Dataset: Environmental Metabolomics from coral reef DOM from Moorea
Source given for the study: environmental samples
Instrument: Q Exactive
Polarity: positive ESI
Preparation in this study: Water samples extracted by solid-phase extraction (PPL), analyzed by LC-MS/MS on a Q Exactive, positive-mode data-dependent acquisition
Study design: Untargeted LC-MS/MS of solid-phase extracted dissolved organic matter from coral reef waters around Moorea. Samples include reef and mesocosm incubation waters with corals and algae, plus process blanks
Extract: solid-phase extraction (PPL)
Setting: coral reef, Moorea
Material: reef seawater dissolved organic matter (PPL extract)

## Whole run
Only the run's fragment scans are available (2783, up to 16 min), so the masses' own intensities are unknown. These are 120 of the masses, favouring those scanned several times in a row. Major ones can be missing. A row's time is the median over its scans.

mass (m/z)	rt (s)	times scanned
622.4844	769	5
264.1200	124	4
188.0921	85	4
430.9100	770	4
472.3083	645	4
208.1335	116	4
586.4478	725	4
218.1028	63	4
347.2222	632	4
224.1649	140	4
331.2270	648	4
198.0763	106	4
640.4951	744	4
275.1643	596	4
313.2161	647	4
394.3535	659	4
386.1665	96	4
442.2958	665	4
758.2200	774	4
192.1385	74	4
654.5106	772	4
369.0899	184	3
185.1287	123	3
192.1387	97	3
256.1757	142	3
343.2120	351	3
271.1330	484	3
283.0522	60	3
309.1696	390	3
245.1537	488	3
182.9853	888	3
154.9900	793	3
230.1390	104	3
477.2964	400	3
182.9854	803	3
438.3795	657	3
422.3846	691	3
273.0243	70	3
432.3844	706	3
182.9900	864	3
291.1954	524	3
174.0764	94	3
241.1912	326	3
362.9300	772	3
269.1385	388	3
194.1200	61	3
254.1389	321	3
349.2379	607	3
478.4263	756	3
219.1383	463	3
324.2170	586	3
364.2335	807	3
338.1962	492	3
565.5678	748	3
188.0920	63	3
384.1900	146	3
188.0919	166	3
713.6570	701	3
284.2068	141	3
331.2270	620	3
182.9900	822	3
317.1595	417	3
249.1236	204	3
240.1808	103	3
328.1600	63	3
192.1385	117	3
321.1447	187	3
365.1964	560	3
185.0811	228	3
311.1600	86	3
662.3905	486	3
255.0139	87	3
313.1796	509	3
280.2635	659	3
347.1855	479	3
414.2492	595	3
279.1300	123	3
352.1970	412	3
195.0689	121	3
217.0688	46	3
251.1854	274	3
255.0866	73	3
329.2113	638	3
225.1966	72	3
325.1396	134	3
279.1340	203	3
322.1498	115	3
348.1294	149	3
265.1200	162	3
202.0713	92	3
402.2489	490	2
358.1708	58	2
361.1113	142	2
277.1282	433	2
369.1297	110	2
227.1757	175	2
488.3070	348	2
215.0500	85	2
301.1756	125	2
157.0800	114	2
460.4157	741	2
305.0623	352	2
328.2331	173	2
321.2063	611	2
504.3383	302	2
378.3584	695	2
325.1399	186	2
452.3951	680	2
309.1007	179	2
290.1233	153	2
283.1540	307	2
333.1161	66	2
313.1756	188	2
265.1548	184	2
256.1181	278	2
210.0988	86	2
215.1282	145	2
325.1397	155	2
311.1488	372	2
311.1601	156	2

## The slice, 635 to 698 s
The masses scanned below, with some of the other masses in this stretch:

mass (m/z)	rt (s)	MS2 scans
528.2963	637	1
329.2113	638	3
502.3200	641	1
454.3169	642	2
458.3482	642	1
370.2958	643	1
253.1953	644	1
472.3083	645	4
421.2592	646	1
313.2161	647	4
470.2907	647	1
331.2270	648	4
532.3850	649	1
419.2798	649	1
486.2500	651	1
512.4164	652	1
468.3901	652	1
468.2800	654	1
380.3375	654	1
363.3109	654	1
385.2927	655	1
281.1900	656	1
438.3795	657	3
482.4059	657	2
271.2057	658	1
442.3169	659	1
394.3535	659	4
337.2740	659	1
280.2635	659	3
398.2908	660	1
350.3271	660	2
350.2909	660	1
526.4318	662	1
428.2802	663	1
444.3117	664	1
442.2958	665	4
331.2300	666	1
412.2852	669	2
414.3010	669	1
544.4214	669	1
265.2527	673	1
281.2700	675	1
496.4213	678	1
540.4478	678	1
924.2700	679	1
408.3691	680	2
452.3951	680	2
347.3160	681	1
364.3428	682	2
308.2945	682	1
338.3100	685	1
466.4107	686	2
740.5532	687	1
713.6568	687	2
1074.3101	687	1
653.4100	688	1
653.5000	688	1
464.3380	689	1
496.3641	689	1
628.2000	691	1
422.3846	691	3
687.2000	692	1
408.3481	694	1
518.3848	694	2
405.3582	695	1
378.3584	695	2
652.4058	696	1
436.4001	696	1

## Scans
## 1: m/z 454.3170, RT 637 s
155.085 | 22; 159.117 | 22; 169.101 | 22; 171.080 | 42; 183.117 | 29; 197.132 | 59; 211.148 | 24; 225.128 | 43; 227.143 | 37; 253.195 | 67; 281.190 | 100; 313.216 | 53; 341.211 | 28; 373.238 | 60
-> C25H44NO6+; most likely C25H40O6 as [M+NH4]+. No structure assigned.
Peak assignments: 155.085 C12H11+; 159.117 C12H15+; 169.101 C13H13+; 171.080 C12H11O+; 183.117 C14H15+; 197.132 C15H17+; 211.148 C16H19+; 225.128 C16H17O+; 227.143 C16H19O+; 341.211 C22H29O3+; 373.238 C23H33O4+
Structure candidates for C25H40O6 [M+NH4]+, most likely first: COC1CC2(OC)OC(OC)C3C(OC(C)=O)CC(C(C)=CCC=C(C)C)C3C2C1C (0.12); none of these (0.88)

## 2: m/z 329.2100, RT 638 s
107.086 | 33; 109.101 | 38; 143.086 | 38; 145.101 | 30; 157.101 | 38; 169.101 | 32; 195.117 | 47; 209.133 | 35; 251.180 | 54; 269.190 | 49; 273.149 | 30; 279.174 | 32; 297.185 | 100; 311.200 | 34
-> Precursor loses H2O to 311.200, CH4O to 297.185, C2H4O2 to 269.190. Small ions: 169.101 C13H13+, 157.101 C12H13+, 143.086 C11H11+, 109.101 C8H13+, 107.086 C8H11+. Formula: undetermined. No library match.

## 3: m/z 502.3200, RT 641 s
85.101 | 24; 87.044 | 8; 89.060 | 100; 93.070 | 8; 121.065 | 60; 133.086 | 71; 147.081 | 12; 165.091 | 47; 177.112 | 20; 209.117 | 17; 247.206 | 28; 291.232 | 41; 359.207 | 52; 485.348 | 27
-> Formula candidates: C26H48NO6S+, score 0.80. Under C26H48NO6S+: assigned ions: 291.232 C19H31O2+, 247.206 C17H27O+, 209.117 C12H17O3+, 165.091 C10H13O2+, 147.081 C10H11O+, 121.065 C8H9O+, 93.070 C7H9+, 87.044 C4H7O2+, 85.101 C6H13+. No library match.

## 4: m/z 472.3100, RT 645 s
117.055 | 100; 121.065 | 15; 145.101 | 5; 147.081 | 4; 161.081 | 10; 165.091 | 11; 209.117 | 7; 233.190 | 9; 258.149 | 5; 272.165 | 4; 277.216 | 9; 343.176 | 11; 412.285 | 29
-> Small ions: 165.091 C10H13O2+, 161.081 C7H13O4+, 121.065 C8H9O+, 117.055 C5H9O3+. Formula candidates: C25H46NO5S+, score 0.23. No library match.

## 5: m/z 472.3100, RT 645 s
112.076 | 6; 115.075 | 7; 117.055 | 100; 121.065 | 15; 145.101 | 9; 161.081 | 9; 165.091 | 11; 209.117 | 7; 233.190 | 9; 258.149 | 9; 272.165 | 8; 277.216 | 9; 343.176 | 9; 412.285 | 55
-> Small ions: 165.091 C10H13O2+, 161.081 C7H13O4+, 121.065 C8H9O+, 117.055 C5H9O3+, 115.075 C6H11O2+, 112.076 C6H10NO+. Formula: undetermined. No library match.

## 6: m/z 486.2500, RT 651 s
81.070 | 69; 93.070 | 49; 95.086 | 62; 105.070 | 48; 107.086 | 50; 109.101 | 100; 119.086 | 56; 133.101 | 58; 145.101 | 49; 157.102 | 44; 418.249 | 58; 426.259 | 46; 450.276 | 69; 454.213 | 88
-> Small ions: 157.102 C12H13+, 133.101 C10H13+, 119.086 C9H11+, 109.101 C8H13+, 107.086 C8H11+, 105.070 C8H9+, 95.086 C7H11+, 93.070 C7H9+, 81.070 C6H9+. Formula: undetermined. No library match.

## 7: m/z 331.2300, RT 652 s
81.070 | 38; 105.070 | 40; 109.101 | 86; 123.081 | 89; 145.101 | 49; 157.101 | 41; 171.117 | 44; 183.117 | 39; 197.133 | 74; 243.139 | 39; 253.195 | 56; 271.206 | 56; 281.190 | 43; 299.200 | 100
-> Likely calcium adduct ion: CaC18H33N3+.

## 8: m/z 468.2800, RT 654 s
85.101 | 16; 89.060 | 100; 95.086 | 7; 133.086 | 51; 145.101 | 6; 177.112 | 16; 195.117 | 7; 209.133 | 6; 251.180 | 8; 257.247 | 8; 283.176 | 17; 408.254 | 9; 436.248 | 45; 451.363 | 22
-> Small ions: 133.086 C6H13O3+, 95.086 C7H11+, 89.060 C4H9O2+, 85.101 C6H13+. Possible markers: 133.086 (polyethylene glycol unit), 89.060 (polyethylene glycol unit). Formula: undetermined. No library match.

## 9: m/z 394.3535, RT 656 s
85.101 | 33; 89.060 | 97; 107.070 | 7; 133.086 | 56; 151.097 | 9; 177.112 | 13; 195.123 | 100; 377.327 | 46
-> Precursor loses NH3 to 377.327. Small ions: 151.097 C6H15O4+, 133.086 C6H13O3+, 107.070 C4H11O3+, 89.060 C4H9O2+, 85.101 C6H13+. Possible markers: 133.086 (polyethylene glycol unit), 89.060 (polyethylene glycol unit). Formula: undetermined. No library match.

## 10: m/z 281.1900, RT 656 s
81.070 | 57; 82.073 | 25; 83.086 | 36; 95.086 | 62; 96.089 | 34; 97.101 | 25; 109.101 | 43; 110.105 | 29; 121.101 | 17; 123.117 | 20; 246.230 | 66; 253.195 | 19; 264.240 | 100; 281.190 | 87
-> Composition C20H25O+; not identified further. This scan alone may not settle the call.
Peak assignments: 81.070 C6H9+; 83.086 C6H11+; 95.086 C7H11+; 97.101 C7H13+; 109.101 C8H13+; 121.101 C9H13+; 123.117 C9H15+; 253.195 C19H25+ (loss of CO); 281.190 C20H25O+ precursor

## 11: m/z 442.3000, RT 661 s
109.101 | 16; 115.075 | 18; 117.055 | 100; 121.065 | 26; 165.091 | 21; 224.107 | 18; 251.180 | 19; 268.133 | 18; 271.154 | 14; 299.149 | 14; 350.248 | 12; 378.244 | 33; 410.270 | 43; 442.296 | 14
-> Small ions: 165.091 C10H13O2+, 121.065 C8H9O+, 117.055 C5H9O3+, 115.075 C6H11O2+, 109.101 C8H13+. Formula: undetermined. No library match.

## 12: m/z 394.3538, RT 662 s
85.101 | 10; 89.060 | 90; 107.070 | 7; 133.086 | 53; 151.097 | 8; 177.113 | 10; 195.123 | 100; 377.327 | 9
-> Small ions: 151.097 C6H15O4+, 133.086 C6H13O3+, 107.070 C4H11O3+, 89.060 C4H9O2+, 85.101 C6H13+. Possible markers: 133.086 (polyethylene glycol unit), 89.060 (polyethylene glycol unit). Formula: undetermined. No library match.

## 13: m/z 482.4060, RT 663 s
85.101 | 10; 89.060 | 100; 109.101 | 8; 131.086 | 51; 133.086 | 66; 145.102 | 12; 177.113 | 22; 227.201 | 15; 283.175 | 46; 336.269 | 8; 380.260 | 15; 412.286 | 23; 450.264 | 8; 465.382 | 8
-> C25H56NO7+; most likely C25H52O7 as [M+NH4]+. No structure assigned. Class: Organooxygen compounds. This scan alone may not settle the call.
Peak assignments: 85.101 C6H13+; 109.101 C8H13+; 227.201 C14H27O2+; 283.175 C12H27O7+
Structure candidates for C25H52O7 [M+NH4]+, most likely first: CCCCCCCCCCCCCOCCOCCOCCOCCOCCOCCO (0.22); CCCCCCCCCCCC(C)OCCOCCOCCOCCOCCOCCO (in silico) (0.06); none of these (0.72)

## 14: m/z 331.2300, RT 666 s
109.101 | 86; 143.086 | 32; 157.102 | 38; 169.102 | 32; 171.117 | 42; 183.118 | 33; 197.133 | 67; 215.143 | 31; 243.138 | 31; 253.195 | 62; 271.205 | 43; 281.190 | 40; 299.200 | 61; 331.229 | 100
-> Likely calcium adduct ion: CaC18H33N3+.

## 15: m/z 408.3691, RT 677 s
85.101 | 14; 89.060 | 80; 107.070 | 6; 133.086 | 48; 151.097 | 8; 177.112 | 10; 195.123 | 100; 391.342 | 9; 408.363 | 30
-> [M+NH4]+ of C22H46O5; a weak lead is 2-[2-[2-(2-tetradecoxyethoxy)ethoxy]ethoxy]ethanol, CCCCCCCCCCCCCCOCCOCCOCCOCCO or something close to it. Class: Organooxygen compounds.
Peak assignments: 85.101 C6H13+; 107.070 C4H11O3+; 151.097 C6H15O4+; 195.123 C8H19O5+; 391.342 C22H47O5+ (loss of NH3)

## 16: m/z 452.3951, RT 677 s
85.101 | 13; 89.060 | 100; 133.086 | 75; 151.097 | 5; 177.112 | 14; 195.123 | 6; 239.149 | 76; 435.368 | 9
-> [M+NH4]+ of C24H50O6; probably CCCCCCCCCCCCCCOCCOCCOCCOCCOCCO or a near isomer. Class: Organooxygen compounds.
Peak assignments: 85.101 C6H13+; 151.097 C6H15O4+; 195.123 C8H19O5+; 239.149 C10H23O6+; 435.368 C24H51O6+ (loss of NH3)

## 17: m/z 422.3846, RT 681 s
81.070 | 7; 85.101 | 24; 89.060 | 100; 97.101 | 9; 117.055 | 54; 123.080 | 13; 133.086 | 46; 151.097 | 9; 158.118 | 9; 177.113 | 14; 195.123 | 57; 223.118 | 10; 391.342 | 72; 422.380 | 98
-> Precursor loses CH5N to 391.342. Small ions: 151.097 C6H15O4+, 133.086 C6H13O3+, 123.080 C8H11O+, 117.055 C5H9O3+, 97.101 C7H13+, 89.060 C4H9O2+, 85.101 C6H13+, 81.070 C6H9+. Possible markers: 133.086 (polyethylene glycol unit), 89.060 (polyethylene glycol unit). Formula: undetermined. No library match.

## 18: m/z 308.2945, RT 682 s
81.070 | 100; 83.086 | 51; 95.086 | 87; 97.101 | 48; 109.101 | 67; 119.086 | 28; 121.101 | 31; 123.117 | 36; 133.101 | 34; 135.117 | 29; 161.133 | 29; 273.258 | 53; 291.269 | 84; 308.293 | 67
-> A weak lead: FA 20:2 amide, C20H37NO, [M+H]+.
Peak assignments: 81.070 C6H9+; 83.086 C6H11+; 95.086 C7H11+; 97.101 C7H13+; 109.101 C8H13+; 119.086 C9H11+; 121.101 C9H13+; 123.117 C9H15+; 133.101 C10H13+; 135.117 C10H15+; 161.133 C12H17+; 273.258 C20H33+ (loss of H2O + NH3); 291.269 C20H35O+ (loss of NH3); 308.293 C20H38NO+ precursor

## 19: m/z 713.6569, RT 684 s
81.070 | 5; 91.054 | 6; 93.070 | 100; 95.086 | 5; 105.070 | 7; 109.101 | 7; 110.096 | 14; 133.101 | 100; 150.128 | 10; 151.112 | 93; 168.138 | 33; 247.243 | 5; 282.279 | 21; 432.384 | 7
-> Formula candidates: C46H85N2O3+, score 0.54. Top candidate: [M+H]+ of C46H84N2O3. Under C46H85N2O3+: peaks explained: 432.384 C28H50NO2+, 282.279 C18H36NO+, 247.243 C18H31+, 168.138 C10H18NO+, 151.112 C10H15O+, 150.128 C10H16N+, 133.101 C10H13+, 110.096 C7H12N+, 109.101 C8H13+, 105.070 C8H9+, 95.086 C7H11+, 93.070 C7H9+, 91.054 C7H7+, 81.070 C6H9+. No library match.

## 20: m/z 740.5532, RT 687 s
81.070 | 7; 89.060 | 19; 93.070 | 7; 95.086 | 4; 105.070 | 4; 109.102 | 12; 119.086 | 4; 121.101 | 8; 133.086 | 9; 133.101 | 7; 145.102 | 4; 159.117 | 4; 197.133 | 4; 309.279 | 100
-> Ion formula probably C38H78NO12+.
Peak assignments: 81.070 C6H9+; 89.060 C4H9O2+; 93.070 C7H9+; 95.086 C7H11+; 105.070 C8H9+; 109.102 C8H13+; 119.086 C9H11+; 121.101 C9H13+; 133.086 C6H13O3+; 133.101 C10H13+; 159.117 C12H15+; 197.133 C15H17+; 309.279 C20H37O2+

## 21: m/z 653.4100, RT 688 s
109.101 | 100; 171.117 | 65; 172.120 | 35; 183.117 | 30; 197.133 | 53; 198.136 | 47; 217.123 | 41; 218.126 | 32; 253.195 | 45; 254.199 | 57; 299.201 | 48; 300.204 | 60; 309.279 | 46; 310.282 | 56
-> Ion formula probably C35H58NO10+. What was isolated is the M+1 isotope of that ion.

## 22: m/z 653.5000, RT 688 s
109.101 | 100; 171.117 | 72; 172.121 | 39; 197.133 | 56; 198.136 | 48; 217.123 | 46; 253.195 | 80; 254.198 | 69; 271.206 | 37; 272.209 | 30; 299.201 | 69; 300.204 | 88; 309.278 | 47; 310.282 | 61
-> Ion formula probably C38H69O8+.
Peak assignments: 109.101 C8H13+; 171.117 C13H15+; 197.133 C15H17+; 217.123 C14H17O2+; 253.195 C19H25+; 271.206 C19H27O+; 299.201 C20H27O2+

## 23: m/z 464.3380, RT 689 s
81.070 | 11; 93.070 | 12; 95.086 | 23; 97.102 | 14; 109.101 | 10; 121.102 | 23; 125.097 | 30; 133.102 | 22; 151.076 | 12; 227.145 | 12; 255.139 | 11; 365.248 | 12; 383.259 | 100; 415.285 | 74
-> C27H46NO5+; most likely C27H42O5 as [M+NH4]+. No structure assigned.
Peak assignments: 81.070 C6H9+; 93.070 C7H9+; 95.086 C7H11+; 97.102 C7H13+; 109.101 C8H13+; 121.102 C9H13+; 125.097 C8H13O+; 133.102 C10H13+; 151.076 C9H11O2+; 255.139 C17H19O2+; 365.248 C25H33O2+; 383.259 C25H35O3+; 415.285 C26H39O4+

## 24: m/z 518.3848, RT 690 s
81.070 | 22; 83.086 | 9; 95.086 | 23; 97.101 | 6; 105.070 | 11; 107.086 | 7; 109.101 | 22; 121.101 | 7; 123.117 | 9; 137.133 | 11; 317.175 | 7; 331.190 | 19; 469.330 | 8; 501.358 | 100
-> C31H52NO5+; most likely C31H48O5 as [M+NH4]+. No structure assigned.
Peak assignments: 81.070 C6H9+; 83.086 C6H11+; 95.086 C7H11+; 97.101 C7H13+; 105.070 C8H9+; 107.086 C8H11+; 109.101 C8H13+; 121.101 C9H13+; 123.117 C9H15+; 137.133 C10H17+; 317.175 C19H25O4+; 331.190 C20H27O4+; 469.330 C30H45O4+; 501.358 C31H49O5+ (loss of NH3)

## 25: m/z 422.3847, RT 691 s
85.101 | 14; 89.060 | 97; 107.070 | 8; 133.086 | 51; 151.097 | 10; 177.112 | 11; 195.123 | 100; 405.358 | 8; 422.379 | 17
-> [M+NH4]+ of C23H48O5; a weak lead is 2-[2-[2-(2-pentadecoxyethoxy)ethoxy]ethoxy]ethanol, CCCCCCCCCCCCCCCOCCOCCOCCOCCO or something close to it. Class: Organooxygen compounds.
Peak assignments: 85.101 C6H13+; 107.070 C4H11O3+; 151.097 C6H15O4+; 195.123 C8H19O5+; 405.358 C23H49O5+ (loss of NH3)

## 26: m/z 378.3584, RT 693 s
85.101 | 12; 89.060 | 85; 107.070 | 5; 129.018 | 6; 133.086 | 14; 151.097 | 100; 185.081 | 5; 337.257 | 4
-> [M+NH4]+ of C21H44O4; a weak lead is 2-[2-(2-pentadecoxyethoxy)ethoxy]ethanol, CCCCCCCCCCCCCCCOCCOCCOCCO or something close to it. Class: Organooxygen compounds.
Peak assignments: 85.101 C6H13+; 107.070 C4H11O3+; 151.097 C6H15O4+

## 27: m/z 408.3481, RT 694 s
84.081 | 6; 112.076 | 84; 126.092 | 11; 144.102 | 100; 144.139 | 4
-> Composition C25H46NO3+; not identified further.
Peak assignments: 84.081 C5H10N+; 112.076 C6H10NO+; 126.092 C7H12NO+; 144.102 C7H14NO2+; 144.139 C8H18NO+

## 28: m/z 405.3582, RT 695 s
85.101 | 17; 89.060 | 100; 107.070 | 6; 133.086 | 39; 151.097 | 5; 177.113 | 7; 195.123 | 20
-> Elutes with scan 25, and together they fit one molecule, C23H48O5, as [M+NH4]+ there and [M+H]+ here. So this ion is probably C23H49O5+.
Peak assignments: 85.101 C6H13+; 107.070 C4H11O3+; 151.097 C6H15O4+; 195.123 C8H19O5+

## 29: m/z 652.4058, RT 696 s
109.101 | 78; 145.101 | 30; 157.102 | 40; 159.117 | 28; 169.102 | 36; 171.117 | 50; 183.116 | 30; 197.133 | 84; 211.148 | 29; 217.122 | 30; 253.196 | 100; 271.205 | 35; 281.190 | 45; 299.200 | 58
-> C35H58NO10+; most likely C35H54O10 as [M+NH4]+. No structure assigned.
Peak assignments: 109.101 C8H13+; 157.102 C12H13+; 159.117 C12H15+; 169.102 C13H13+; 171.117 C13H15+; 183.116 C14H15+; 197.133 C15H17+; 211.148 C16H19+; 217.122 C14H17O2+; 253.196 C19H25+; 271.205 C19H27O+; 281.190 C20H25O+; 299.200 C20H27O2+

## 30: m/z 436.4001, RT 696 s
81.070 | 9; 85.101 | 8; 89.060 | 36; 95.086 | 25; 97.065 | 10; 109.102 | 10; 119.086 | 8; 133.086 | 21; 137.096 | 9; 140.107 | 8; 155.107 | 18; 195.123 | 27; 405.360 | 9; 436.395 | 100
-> Small ions: 155.107 C9H15O2+, 140.107 C8H14NO+, 137.096 C9H13O+, 133.086 C6H13O3+, 119.086 C9H11+, 109.102 C8H13+, 97.065 C6H9O+, 95.086 C7H11+, 89.060 C4H9O2+, 85.101 C6H13+, 81.070 C6H9+. Possible markers: 133.086 (polyethylene glycol unit), 89.060 (polyethylene glycol unit). Formula: undetermined. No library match.

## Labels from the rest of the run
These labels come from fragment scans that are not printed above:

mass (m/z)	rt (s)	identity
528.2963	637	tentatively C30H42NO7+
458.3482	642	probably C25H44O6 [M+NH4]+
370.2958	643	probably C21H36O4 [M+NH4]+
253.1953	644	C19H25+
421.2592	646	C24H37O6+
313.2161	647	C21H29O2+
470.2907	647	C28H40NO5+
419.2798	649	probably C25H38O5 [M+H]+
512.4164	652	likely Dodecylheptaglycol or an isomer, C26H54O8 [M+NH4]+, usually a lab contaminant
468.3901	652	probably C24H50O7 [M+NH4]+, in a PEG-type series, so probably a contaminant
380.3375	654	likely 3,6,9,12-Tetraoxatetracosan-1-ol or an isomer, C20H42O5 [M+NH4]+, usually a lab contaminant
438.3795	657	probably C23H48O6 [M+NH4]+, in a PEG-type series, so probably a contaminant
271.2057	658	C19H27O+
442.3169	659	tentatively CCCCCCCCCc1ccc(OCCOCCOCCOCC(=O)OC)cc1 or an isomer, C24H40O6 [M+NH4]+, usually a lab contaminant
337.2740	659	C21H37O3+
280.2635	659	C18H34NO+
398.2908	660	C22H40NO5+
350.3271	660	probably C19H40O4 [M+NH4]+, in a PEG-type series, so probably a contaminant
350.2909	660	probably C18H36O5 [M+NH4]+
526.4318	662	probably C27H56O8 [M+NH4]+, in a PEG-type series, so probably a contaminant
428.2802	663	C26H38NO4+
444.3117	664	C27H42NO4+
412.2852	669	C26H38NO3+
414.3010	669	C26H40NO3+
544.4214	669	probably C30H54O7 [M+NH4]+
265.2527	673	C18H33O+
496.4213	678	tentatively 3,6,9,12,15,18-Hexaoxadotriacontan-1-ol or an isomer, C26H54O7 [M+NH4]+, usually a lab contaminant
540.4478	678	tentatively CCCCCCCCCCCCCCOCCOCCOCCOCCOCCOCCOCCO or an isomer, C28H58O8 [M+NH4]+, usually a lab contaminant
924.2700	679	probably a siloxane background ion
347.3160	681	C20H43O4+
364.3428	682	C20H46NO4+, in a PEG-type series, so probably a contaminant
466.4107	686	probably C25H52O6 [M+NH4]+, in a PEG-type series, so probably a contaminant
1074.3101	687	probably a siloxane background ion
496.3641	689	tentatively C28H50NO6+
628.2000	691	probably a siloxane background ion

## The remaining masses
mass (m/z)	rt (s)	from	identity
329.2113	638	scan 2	unlabelled
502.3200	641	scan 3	unlabelled
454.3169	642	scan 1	probably C25H40O6 [M+NH4]+
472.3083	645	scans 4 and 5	unlabelled
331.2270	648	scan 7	probably a calcium adduct ion
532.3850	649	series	probably an ethoxylated polymer, in a series with steps of C2H4O
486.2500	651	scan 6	unlabelled
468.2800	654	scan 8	unlabelled
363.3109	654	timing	probably [M+H]+ of the molecule that gives 380.3375 (likely 3,6,9,12-Tetraoxatetracosan-1-ol or an isomer), usually a lab contaminant
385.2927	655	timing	probably [M+Na]+ of the molecule that gives 380.3375 (likely 3,6,9,12-Tetraoxatetracosan-1-ol or an isomer), usually a lab contaminant
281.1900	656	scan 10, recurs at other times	probably C20H25O+ (perhaps background, or a peak's tail)
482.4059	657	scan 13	probably C25H52O7 [M+NH4]+, in a PEG-type series, so probably a contaminant
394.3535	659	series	probably an ethoxylated polymer, in a series with steps of C2H4O
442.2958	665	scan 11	unlabelled
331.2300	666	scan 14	probably a calcium adduct ion
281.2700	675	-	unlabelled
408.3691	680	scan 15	tentatively 2-[2-[2-(2-tetradecoxyethoxy)ethoxy]ethoxy]ethanol or an isomer, C22H46O5 [M+NH4]+, usually a lab contaminant
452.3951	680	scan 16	likely CCCCCCCCCCCCCCOCCOCCOCCOCCOCCO or an isomer, C24H50O6 [M+NH4]+, usually a lab contaminant
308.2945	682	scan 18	tentatively FA 20:2 amide, C20H37NO [M+H]+
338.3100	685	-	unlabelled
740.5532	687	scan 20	tentatively C38H78NO12+
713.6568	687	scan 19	unlabelled
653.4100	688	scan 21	perhaps an isotope peak of C35H58NO10+
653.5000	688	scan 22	tentatively C38H69O8+
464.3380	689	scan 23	probably C27H42O5 [M+NH4]+
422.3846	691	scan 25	tentatively 2-[2-[2-(2-pentadecoxyethoxy)ethoxy]ethoxy]ethanol or an isomer, C23H48O5 [M+NH4]+, usually a lab contaminant
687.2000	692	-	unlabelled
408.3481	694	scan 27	C25H46NO3+
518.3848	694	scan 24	probably C31H48O5 [M+NH4]+
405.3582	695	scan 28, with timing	probably [M+H]+ of the molecule that gives 422.3846 (C23H48O5), usually a lab contaminant
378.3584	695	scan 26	tentatively 2-[2-(2-pentadecoxyethoxy)ethoxy]ethanol or an isomer, C21H44O4 [M+NH4]+, usually a lab contaminant
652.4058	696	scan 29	probably C35H54O10 [M+NH4]+
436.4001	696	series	probably an ethoxylated polymer, in a series with steps of C2H4O

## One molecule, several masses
- At 654 s, 3 masses probably come from one molecule, likely 3,6,9,12-Tetraoxatetracosan-1-ol or an isomer (C20H42O5), usually a lab contaminant: 380.3375 [M+NH4]+, 363.3109 [M+H]+ and 385.2927 [M+Na]+.
- At 691 s, 2 masses probably come from one molecule, tentatively 2-[2-[2-(2-pentadecoxyethoxy)ethoxy]ethoxy]ethanol or an isomer (C23H48O5), usually a lab contaminant: 422.3846 [M+NH4]+ and 405.3582 [M+H]+.